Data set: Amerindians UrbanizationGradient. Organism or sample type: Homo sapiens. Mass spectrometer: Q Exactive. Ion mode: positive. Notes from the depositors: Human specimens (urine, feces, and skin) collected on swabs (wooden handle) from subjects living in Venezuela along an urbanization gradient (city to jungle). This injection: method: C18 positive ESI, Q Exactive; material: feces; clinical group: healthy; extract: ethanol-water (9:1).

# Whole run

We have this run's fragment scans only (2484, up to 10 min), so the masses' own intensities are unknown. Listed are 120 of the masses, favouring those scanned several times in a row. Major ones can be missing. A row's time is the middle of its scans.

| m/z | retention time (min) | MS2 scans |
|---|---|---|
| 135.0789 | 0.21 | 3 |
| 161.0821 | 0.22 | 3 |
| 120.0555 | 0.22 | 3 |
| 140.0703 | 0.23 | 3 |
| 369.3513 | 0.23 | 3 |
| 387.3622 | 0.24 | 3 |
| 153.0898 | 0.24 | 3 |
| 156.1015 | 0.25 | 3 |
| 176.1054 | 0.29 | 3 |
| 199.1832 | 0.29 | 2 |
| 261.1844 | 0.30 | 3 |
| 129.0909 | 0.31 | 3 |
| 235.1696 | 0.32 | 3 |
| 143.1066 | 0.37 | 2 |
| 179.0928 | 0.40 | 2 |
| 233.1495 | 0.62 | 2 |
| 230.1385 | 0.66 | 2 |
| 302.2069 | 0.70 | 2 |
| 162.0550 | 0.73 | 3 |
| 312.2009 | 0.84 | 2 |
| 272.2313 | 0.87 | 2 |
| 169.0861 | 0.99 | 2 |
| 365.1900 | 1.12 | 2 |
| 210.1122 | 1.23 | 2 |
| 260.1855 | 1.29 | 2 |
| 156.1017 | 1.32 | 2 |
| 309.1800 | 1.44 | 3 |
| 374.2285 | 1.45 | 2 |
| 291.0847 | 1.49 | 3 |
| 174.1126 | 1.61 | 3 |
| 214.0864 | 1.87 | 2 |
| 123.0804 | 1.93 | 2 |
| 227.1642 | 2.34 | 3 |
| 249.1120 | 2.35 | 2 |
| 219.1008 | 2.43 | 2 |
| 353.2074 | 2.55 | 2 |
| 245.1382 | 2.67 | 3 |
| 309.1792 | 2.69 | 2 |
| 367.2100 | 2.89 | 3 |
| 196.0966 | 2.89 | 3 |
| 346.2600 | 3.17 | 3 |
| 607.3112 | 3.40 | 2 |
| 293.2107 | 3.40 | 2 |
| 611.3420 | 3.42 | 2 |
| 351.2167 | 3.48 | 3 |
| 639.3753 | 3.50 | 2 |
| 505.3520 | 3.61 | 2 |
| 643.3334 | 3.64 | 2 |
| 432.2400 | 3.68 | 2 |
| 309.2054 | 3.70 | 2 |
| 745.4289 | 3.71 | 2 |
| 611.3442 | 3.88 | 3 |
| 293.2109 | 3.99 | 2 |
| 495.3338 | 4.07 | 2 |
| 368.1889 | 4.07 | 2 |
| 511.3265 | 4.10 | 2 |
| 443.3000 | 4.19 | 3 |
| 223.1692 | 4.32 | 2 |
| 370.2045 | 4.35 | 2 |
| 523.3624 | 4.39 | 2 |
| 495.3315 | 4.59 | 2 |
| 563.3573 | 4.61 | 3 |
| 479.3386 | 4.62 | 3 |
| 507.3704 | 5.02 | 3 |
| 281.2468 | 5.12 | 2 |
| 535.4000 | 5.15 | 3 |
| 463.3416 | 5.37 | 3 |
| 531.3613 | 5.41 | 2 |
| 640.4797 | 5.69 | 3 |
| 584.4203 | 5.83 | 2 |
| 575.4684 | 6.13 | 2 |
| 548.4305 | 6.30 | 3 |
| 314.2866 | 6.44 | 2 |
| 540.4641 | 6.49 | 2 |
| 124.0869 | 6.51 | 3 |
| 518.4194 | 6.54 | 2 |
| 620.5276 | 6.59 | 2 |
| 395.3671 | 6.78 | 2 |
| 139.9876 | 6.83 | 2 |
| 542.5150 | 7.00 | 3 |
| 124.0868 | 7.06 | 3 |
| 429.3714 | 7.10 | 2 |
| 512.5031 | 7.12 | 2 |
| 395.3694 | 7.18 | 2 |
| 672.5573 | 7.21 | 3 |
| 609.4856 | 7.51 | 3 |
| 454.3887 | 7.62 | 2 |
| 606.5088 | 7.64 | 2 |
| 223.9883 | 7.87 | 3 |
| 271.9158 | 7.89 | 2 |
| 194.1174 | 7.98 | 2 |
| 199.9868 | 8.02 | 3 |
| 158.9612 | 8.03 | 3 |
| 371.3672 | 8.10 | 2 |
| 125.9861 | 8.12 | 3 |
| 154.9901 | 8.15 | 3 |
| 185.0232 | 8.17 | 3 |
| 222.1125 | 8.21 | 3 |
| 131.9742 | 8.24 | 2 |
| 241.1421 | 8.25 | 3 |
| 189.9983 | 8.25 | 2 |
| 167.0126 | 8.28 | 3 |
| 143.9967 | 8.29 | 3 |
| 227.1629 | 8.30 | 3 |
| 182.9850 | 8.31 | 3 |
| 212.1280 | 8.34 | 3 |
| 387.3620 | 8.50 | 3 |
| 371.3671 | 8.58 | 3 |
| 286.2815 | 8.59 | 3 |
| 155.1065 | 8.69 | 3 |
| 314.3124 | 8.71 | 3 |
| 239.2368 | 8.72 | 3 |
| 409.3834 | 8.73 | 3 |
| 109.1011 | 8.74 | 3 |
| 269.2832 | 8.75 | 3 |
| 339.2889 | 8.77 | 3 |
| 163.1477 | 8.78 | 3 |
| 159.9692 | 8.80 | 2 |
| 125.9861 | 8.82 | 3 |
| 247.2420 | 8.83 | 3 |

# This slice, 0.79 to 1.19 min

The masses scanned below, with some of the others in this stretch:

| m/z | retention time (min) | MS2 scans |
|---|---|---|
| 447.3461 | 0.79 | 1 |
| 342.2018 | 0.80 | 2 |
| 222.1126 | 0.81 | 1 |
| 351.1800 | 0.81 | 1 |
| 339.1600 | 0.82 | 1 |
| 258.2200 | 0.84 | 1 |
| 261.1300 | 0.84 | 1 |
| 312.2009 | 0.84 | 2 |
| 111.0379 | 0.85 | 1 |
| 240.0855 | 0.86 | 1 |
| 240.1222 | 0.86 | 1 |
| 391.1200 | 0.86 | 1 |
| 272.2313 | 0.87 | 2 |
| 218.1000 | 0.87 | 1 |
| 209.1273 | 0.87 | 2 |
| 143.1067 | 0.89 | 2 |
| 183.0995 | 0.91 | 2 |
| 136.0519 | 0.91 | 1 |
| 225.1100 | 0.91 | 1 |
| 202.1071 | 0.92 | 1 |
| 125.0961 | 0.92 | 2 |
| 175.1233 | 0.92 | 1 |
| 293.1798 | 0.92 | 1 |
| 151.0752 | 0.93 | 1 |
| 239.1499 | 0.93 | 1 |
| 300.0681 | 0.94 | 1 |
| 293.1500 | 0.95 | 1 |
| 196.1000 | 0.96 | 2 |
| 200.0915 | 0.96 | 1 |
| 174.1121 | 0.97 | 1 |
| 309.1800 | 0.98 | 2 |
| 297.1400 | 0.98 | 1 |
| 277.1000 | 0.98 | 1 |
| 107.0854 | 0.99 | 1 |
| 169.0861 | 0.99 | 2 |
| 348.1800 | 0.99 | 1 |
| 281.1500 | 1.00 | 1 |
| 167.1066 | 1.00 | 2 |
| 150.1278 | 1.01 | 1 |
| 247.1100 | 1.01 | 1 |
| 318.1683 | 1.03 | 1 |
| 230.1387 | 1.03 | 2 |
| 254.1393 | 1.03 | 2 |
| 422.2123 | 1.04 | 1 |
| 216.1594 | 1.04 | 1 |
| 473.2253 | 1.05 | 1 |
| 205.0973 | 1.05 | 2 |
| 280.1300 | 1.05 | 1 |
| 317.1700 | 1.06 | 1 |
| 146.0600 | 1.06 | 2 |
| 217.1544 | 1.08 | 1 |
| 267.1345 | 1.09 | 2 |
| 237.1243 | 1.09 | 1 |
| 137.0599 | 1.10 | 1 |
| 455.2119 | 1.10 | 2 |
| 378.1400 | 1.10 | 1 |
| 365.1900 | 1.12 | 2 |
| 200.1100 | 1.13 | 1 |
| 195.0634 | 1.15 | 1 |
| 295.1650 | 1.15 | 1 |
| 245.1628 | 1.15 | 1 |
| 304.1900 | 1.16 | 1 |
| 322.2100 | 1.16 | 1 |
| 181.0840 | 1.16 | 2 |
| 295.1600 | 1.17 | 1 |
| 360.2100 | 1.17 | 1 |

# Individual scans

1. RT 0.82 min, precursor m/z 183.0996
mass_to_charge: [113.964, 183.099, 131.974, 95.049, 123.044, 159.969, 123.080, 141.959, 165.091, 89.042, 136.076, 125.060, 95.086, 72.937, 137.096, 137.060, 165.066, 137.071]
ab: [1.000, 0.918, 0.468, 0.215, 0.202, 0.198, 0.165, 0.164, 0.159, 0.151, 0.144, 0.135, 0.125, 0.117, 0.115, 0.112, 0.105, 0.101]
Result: Unassigned.

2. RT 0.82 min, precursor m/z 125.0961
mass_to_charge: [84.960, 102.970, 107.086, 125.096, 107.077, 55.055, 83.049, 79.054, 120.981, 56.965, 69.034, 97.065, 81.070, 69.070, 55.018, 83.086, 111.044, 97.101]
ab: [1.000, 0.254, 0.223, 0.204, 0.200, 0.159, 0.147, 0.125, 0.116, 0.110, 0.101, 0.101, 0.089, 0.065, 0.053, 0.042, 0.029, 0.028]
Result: Ion C8H13O+, likely [M+H]+ of C8H12O; structure open. Much of the strong signal is not assigned to this ion.

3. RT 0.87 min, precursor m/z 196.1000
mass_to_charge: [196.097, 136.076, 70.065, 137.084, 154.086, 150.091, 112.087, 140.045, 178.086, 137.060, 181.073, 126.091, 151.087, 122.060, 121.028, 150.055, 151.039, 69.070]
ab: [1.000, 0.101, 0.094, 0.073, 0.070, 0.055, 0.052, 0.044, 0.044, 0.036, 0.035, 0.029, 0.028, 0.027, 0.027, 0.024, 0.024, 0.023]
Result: No confident match or formula.

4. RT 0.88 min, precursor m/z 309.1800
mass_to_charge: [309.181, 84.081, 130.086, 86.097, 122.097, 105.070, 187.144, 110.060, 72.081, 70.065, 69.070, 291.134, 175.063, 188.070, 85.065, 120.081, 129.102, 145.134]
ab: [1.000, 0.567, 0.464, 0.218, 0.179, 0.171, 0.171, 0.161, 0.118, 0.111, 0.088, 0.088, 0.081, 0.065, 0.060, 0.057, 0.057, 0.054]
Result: Tentative composition C16H25N2O4+. This scan alone may not settle the call. Confidence 0.71.
Peaks:
309.181 = precursor
187.144 = C9H19N2O2+
175.063 = C10H9NO2+•
145.134 = C7H17N2O+
130.086 = C6H12NO2+
129.102 = C6H13N2O+
122.097 = C8H12N+
120.081 = C8H10N+
110.060 = C6H8NO+
105.070 = C8H9+
86.097 = C5H12N+
85.065 = C5H9O+
84.081 = C5H10N+
72.081 = C4H10N+
70.065 = C4H8N+
69.070 = C5H9+

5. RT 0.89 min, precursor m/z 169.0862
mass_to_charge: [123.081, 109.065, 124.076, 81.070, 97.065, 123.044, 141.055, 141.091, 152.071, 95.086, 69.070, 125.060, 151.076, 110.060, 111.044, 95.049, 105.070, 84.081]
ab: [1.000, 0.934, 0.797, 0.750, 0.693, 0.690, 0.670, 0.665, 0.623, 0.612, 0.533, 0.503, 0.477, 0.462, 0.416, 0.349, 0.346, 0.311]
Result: Neutral losses: C2H4 to 141.055, CH2O2 to 123.081, C2H6O to 123.044, C2H4O2 to 109.065. Fragments with one fitting formula: 105.070 C8H9+, 95.086 C7H11+, 81.070 C6H9+, 69.070 C5H9+.

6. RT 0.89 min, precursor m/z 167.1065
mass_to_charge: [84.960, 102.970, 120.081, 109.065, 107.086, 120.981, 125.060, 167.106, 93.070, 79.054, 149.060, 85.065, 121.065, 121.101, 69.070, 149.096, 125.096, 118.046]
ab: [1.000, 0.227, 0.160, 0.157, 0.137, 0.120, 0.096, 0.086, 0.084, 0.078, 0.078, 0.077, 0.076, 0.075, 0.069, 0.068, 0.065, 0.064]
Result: Neutral losses: C2H4O2 to 107.086. Fragments with one fitting formula: 120.081 C8H10N+, 107.086 C8H11+, 93.070 C7H9+, 79.054 C6H7+, 69.070 C5H9+.

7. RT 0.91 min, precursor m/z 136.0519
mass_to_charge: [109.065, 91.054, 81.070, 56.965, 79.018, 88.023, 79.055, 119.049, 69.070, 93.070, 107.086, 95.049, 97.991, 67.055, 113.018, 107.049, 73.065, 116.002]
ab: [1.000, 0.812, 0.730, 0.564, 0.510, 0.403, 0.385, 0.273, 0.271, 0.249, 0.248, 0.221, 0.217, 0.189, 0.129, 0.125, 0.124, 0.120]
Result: Fragments with one fitting formula: 91.054 C7H7+, 79.055 C6H7+, 79.018 C5H3O+, 69.070 C5H9+, 67.055 C5H7+.

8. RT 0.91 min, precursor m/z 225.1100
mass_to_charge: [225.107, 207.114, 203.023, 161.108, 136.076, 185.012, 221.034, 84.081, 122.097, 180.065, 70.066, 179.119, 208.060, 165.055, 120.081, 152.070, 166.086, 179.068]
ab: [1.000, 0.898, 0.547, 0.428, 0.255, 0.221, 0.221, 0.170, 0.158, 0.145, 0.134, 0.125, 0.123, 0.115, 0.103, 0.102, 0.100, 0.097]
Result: Neutral losses: C2H6O to 179.068. Fragments with one fitting formula: 122.097 C8H12N+, 120.081 C8H10N+, 84.081 C5H10N+, 70.066 C4H8N+.

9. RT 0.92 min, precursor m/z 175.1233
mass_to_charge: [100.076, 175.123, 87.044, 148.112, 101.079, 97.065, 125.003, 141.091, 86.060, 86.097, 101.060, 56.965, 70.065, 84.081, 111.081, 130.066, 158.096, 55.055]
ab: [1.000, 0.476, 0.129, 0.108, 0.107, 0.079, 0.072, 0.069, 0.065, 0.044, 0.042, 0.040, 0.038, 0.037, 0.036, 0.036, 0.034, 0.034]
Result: Composition C11H15N2+; not identified further. This scan alone may not settle the call.

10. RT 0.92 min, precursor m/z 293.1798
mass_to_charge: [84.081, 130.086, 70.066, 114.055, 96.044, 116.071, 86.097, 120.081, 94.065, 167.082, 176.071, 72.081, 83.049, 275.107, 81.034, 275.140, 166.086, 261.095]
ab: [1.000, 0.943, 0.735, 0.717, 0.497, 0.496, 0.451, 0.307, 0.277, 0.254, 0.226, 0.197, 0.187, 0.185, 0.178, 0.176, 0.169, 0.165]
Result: Fragments with one fitting formula: 120.081 C8H10N+, 116.071 C5H10NO2+, 114.055 C5H8NO2+, 94.065 C6H8N+, 86.097 C5H12N+, 84.081 C5H10N+, 72.081 C4H10N+, 70.066 C4H8N+. Tentative formulas, best first: C11H25N4O5+ 0.08.

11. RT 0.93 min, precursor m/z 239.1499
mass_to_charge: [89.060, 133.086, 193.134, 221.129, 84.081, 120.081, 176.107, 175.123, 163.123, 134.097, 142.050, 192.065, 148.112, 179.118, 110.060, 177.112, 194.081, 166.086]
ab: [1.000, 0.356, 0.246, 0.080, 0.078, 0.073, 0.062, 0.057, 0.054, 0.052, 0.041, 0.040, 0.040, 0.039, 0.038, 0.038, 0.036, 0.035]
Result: Tentatively pentaethylene glycol, OCCOCCOCCOCCOCCO or a related isomer (C10H22O6, [M+H]+). This scan alone may not settle the call. Confidence 0.54.
Peaks:
89.060 = C4H9O2+
Candidates for C10H22O6 [M+H]+, with the chance of each:
pentaethylene glycol, OCCOCCOCCOCCOCCO, p=32%
4-[2-[2-(2-hydroxyethoxy)ethoxy]ethoxy]butane-1,3-diol, OCCOCCOCCOCC(O)CCO, p=4%
other, p=64%

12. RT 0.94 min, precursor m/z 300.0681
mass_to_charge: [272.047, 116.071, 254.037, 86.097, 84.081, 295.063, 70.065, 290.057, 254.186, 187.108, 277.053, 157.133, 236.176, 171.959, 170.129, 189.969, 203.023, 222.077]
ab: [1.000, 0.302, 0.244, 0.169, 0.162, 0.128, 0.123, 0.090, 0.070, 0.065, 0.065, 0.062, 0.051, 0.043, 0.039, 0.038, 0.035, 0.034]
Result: Fragments with one fitting formula: 116.071 C5H10NO2+, 86.097 C5H12N+, 84.081 C5H10N+, 70.065 C4H8N+.

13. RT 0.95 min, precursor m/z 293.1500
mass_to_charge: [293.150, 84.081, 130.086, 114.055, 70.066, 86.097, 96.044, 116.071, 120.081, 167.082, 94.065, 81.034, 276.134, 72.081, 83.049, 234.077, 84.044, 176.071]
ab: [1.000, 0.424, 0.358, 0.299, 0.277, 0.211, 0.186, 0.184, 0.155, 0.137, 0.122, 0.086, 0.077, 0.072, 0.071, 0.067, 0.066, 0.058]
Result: Tentative composition C15H21N2O4+. Confidence 0.81.
Peaks:
293.150 = precursor
234.077 = C12H12NO4+ (loss of C3H9N)
176.071 = C10H10NO2+
167.082 = C8H11N2O2+
130.086 = C6H12NO2+
120.081 = C8H10N+
116.071 = C5H10NO2+
114.055 = C5H8NO2+
96.044 = C5H6NO+
94.065 = C6H8N+
86.097 = C5H12N+
84.081 = C5H10N+
84.044 = C4H6NO+
83.049 = C5H7O+
81.034 = C5H5O+
72.081 = C4H10N+
70.066 = C4H8N+

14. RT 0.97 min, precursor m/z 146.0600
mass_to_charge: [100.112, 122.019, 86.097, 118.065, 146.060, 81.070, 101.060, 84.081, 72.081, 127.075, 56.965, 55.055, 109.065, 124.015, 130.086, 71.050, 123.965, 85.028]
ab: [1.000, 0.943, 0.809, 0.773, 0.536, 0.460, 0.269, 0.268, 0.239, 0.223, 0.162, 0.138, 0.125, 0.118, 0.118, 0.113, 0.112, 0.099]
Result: Composition C9H8NO+; not identified further. This scan alone may not settle the call. Much of the strong signal is not assigned to this ion.

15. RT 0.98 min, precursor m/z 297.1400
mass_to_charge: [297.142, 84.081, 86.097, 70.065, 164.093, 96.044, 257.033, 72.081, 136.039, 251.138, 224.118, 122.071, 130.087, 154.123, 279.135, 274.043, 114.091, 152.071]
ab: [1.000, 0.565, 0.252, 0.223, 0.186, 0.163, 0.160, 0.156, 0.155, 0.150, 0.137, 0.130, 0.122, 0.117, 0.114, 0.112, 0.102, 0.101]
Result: Fragments with one fitting formula: 86.097 C5H12N+, 84.081 C5H10N+, 72.081 C4H10N+, 70.065 C4H8N+.

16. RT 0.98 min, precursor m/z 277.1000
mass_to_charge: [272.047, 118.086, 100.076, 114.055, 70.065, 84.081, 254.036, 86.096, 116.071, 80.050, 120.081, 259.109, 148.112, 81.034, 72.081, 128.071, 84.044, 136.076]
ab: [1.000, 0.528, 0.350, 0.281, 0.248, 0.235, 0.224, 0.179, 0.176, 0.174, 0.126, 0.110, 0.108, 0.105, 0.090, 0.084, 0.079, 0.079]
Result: Fragments with one fitting formula: 148.112 C10H14N+, 120.081 C8H10N+, 118.086 C5H12NO2+, 116.071 C5H10NO2+, 114.055 C5H8NO2+, 86.096 C5H12N+, 84.081 C5H10N+, 84.044 C4H6NO+, 80.050 C5H6N+, 72.081 C4H10N+, 70.065 C4H8N+.

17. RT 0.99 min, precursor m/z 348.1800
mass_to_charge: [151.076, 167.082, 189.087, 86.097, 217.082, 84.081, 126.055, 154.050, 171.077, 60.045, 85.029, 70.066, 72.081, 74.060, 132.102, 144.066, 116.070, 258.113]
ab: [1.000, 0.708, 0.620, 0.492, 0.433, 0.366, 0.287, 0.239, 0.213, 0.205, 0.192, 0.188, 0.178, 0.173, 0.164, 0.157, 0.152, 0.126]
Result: Tentative composition C19H26NO5+. This scan alone may not settle the call. Confidence 0.72.
Peaks:
258.113 = C15H16NO3+ (loss of C4H10O2)
154.050 = C7H8NO3+
151.076 = C9H11O2+
144.066 = C6H10NO3+
132.102 = C6H14NO2+
126.055 = C6H8NO2+
116.070 = C5H10NO2+
86.097 = C5H12N+
85.029 = C4H5O2+
84.081 = C5H10N+
74.060 = C3H8NO+
72.081 = C4H10N+
70.066 = C4H8N+
60.045 = C2H6NO+

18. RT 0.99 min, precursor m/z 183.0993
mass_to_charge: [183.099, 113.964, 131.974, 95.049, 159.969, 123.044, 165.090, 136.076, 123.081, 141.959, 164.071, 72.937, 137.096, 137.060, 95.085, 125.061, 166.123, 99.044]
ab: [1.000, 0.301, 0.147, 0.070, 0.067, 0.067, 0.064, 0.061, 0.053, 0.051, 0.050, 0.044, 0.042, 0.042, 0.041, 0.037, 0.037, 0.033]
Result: Tentative composition C6H11N6O+. This scan alone may not settle the call.

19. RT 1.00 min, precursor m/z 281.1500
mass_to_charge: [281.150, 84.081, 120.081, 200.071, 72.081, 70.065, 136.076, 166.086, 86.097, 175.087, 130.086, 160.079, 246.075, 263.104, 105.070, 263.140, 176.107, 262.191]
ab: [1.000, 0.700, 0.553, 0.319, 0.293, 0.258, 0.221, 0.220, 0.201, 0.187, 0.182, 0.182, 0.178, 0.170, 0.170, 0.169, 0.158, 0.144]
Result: Neutral losses: H2O to 263.140. Tentative formulas, best first: C14H21N2O4+ 0.89. If right, neutral C14H20N2O4, [M+H]+. Assuming C14H21N2O4+: peaks explained: 263.140 C14H19N2O3+, 200.071 C12H10NO2+, 176.107 C11H14NO+, 175.087 C10H11N2O+, 166.086 C9H12NO2+, 136.076 C8H10NO+, 130.086 C6H12NO2+, 120.081 C8H10N+, 105.070 C8H9+, 86.097 C5H12N+, 84.081 C5H10N+, 72.081 C4H10N+, 70.065 C4H8N+.

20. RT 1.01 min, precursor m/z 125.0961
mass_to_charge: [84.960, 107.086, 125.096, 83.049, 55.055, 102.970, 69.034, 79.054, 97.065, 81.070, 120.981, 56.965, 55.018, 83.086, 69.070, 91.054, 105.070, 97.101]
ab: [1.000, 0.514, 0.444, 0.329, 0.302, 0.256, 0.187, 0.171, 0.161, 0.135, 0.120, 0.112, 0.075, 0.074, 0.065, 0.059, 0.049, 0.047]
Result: Ion C8H13O+, likely [M+H]+ of C8H12O; structure open. Confidence 0.76.
Peaks:
125.096 = precursor
107.086 = C8H11+ (loss of H2O)
97.101 = C7H13+ (loss of CO)
97.065 = C6H9O+ (loss of C2H4)
91.054 = C7H7+
83.086 = C6H11+ (loss of C2H2O)
83.049 = C5H7O+ (loss of C3H6)
81.070 = C6H9+ (loss of C2H4O)
79.054 = C6H7+ (loss of C2H6O)
69.070 = C5H9+ (loss of C3H4O)
69.034 = C4H5O+ (loss of C4H8)
55.055 = C4H7+ (loss of C4H6O)
55.018 = C3H3O+ (loss of C5H10)
Candidates for C8H12O [M+H]+, with the chance of each:
3,5-Dimethyl-2-cyclohexen-1-one, CC1=CC(=O)CC(C)C1, p=4%
3,4-dimethylcyclohex-2-en-1-one, CC1=CC(=O)CCC1C, p=4%
2,5-dimethylcyclohex-2-en-1-one, CC1=CCC(C)CC1=O, p=4%
other, p=88%

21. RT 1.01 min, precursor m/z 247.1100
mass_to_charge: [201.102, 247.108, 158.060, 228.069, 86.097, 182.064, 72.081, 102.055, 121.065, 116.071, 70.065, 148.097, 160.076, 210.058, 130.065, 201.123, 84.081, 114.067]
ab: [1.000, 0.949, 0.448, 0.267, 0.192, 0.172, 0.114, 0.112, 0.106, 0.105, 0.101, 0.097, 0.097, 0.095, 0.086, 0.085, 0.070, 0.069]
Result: Fragments with one fitting formula: 148.097 C6H14NO3+, 116.071 C5H10NO2+, 102.055 C4H8NO2+, 86.097 C5H12N+, 84.081 C5H10N+, 72.081 C4H10N+, 70.065 C4H8N+.

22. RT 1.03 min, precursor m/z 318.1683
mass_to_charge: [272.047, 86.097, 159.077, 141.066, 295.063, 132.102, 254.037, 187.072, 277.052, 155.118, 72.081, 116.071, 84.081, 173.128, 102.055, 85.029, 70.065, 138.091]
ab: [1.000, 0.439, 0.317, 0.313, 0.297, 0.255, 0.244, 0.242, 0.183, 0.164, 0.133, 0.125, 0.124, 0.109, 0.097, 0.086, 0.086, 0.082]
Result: Ion C13H24N3O6+, likely [M+H]+ of C13H23N3O6; structure open. This scan alone may not settle the call. Confidence 0.76.
Peaks:
187.072 = C7H11N2O4+
173.128 = C8H17N2O2+
159.077 = C6H11N2O3+
155.118 = C8H15N2O+
141.066 = C6H9N2O2+
138.091 = C8H12NO+
132.102 = C6H14NO2+
116.071 = C5H10NO2+
102.055 = C4H8NO2+
86.097 = C5H12N+
85.029 = C4H5O2+
84.081 = C5H10N+
72.081 = C4H10N+
70.065 = C4H8N+

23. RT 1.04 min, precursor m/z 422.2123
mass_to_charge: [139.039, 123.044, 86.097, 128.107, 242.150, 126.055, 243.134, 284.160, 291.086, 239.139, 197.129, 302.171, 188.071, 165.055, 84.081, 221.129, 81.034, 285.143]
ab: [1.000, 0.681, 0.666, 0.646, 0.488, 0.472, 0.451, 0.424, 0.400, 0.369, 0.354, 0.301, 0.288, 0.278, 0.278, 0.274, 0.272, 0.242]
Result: Tentative composition C17H32N3O9+. This ion alone may not settle the call. Confidence 0.87.
Peaks:
302.171 = C13H24N3O5+
285.143 = C13H21N2O5+
284.160 = C13H22N3O4+
243.134 = C11H19N2O4+
242.150 = C11H20N3O3+
239.139 = C12H19N2O3+
221.129 = C12H17N2O2+
197.129 = C10H17N2O2+
188.071 = C11H10NO2+
165.055 = C9H9O3+
139.039 = C7H7O3+
128.107 = C7H14NO+
126.055 = C6H8NO2+
123.044 = C7H7O2+
86.097 = C5H12N+
84.081 = C5H10N+
81.034 = C5H5O+

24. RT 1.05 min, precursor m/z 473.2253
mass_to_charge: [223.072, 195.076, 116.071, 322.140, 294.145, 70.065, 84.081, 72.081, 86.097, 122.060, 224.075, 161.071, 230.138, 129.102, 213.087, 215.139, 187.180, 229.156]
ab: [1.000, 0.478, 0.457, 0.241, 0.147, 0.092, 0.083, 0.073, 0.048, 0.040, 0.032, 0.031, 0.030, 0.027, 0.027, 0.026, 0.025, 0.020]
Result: Fragments with one fitting formula: 116.071 C5H10NO2+, 84.081 C5H10N+, 72.081 C4H10N+, 70.065 C4H8N+.

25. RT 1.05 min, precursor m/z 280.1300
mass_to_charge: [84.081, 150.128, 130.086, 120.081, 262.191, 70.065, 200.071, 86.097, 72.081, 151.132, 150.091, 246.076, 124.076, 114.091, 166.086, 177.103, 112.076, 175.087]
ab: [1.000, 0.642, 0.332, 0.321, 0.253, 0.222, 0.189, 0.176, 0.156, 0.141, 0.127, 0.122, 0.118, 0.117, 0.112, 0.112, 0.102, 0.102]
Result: Tentatively asparaginyl-phenylalanine, NC(=O)CC(N)C(=O)NC(Cc1ccccc1)C(=O)O or a related isomer (C13H17N3O4, [M+H]+). This scan alone may not settle the call. Confidence 0.67.
Peaks:
200.071 = C12H10NO2+
177.103 = C10H13N2O+
175.087 = C10H11N2O+
166.086 = C9H12NO2+
150.128 = C10H16N+
150.091 = C9H12NO+
130.086 = C6H12NO2+
124.076 = C7H10NO+
120.081 = C8H10N+
114.091 = C6H12NO+
112.076 = C6H10NO+
86.097 = C5H12N+
84.081 = C5H10N+
72.081 = C4H10N+
70.065 = C4H8N+

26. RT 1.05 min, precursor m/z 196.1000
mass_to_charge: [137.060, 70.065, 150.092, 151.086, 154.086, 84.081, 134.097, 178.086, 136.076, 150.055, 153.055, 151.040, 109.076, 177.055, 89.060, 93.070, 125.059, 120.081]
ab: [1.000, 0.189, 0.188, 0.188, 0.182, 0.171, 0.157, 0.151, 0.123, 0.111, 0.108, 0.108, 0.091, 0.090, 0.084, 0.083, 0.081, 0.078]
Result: Fragments with one fitting formula: 89.060 C4H9O2+.

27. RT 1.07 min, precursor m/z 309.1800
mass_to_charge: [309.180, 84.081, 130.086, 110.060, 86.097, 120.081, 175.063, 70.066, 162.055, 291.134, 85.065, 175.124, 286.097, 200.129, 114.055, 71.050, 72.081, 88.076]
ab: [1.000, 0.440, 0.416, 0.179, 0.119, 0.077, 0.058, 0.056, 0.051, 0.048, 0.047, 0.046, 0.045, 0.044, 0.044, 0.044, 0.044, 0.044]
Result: Tentative composition C16H25N2O4+. Confidence 0.81.
Peaks:
309.180 = precursor
200.129 = C10H18NO3+
175.124 = C11H15N2+
175.063 = C10H9NO2+•
162.055 = C9H8NO2+
130.086 = C6H12NO2+
120.081 = C8H10N+
114.055 = C5H8NO2+
110.060 = C6H8NO+
88.076 = C4H10NO+
86.097 = C5H12N+
85.065 = C5H9O+
84.081 = C5H10N+
72.081 = C4H10N+
71.050 = C4H7O+
70.066 = C4H8N+

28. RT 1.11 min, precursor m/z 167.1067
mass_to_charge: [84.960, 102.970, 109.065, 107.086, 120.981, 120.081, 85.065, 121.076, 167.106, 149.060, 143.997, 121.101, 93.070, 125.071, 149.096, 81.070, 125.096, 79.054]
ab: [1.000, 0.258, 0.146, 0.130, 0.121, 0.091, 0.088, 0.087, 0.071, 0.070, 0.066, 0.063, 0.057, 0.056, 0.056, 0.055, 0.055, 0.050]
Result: Ion C10H15O2+, likely [M+H]+ of C10H14O2; structure open. Much of the strong signal is not assigned to this ion.

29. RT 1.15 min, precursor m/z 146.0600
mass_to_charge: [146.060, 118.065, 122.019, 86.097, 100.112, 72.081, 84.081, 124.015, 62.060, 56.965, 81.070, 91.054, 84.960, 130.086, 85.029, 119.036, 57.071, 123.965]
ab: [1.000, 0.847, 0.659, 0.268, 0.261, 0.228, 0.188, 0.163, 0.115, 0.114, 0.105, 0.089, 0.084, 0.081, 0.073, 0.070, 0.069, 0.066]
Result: Tentative composition C9H8NO+. May be an in-source fragment. Much of the strong signal is not assigned to this ion.

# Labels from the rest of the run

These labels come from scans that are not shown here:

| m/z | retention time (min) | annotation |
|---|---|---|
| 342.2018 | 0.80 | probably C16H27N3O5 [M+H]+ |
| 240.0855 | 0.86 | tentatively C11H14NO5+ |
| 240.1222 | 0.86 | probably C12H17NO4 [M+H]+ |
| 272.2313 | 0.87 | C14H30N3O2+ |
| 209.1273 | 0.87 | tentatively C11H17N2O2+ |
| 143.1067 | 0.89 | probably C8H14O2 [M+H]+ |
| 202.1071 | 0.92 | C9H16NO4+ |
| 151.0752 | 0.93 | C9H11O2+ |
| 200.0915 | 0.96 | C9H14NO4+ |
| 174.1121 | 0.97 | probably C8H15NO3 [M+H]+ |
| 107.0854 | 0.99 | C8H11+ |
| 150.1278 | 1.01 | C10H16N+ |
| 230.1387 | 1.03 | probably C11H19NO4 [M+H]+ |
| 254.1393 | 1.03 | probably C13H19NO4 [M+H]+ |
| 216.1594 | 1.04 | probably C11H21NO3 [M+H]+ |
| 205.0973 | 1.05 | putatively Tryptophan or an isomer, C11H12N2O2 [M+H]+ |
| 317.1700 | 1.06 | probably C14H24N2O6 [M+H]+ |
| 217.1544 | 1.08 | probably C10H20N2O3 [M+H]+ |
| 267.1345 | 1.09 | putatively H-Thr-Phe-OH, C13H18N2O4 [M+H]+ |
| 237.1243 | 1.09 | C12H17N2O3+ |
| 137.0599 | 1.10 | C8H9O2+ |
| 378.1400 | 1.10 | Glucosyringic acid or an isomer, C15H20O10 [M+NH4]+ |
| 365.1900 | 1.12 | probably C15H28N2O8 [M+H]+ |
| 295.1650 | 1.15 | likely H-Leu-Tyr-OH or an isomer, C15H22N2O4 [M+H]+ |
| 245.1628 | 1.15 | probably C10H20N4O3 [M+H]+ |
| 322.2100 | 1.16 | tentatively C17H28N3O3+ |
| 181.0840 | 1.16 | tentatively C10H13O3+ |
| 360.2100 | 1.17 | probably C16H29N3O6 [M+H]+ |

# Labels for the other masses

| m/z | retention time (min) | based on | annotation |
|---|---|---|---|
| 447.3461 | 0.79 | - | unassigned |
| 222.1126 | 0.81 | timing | probably [M+H-H2O]+ of the molecule that gives 240.1222 (C12H17NO4) |
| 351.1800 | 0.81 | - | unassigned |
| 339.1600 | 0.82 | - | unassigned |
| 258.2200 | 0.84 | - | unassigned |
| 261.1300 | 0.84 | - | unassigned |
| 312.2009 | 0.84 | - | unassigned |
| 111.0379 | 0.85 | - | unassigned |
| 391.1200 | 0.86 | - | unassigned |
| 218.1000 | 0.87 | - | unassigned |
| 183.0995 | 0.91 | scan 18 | tentatively C6H11N6O+ |
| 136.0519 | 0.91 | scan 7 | unassigned |
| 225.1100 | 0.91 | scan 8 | unassigned |
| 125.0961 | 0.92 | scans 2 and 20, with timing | probably [M+H-H2O]+ of the molecule that gives 143.1067 (C8H14O2) |
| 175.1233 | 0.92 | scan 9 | probably C11H15N2+ |
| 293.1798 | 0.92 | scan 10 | unassigned |
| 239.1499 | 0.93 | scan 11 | tentatively pentaethylene glycol or an isomer, C10H22O6 [M+H]+, usually a lab contaminant |
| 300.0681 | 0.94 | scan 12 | unassigned |
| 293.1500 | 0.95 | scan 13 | tentatively C15H21N2O4+ |
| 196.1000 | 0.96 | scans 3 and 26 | unassigned |
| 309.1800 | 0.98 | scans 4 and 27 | tentatively C16H25N2O4+ |
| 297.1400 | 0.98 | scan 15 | unassigned |
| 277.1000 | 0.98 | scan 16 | unassigned |
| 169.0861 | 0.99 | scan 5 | unassigned |
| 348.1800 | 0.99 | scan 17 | tentatively C19H26NO5+ |
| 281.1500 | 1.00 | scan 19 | unassigned |
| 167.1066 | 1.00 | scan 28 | probably C10H14O2 [M+H]+ (the spectrum may be mixed) |
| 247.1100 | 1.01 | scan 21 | unassigned |
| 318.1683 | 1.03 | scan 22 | probably C13H23N3O6 [M+H]+ |
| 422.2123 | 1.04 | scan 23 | tentatively C17H32N3O9+ |
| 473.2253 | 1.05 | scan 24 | unassigned |
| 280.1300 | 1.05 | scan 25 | tentatively asparaginyl-phenylalanine or an isomer, C13H17N3O4 [M+H]+ |
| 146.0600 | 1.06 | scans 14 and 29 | probably C9H8NO+ (the spectrum may be mixed) |
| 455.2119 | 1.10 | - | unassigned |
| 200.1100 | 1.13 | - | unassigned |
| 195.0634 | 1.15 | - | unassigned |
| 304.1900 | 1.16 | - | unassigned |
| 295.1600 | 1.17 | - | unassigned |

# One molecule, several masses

- At 0.86 min, 2 masses probably come from one molecule, C12H17NO4: 240.1222 [M+H]+ and 222.1126 [M+H-H2O]+.
- At 0.89 min, 2 masses probably come from one molecule, C8H14O2: 143.1067 [M+H]+ and 125.0961 [M+H-H2O]+.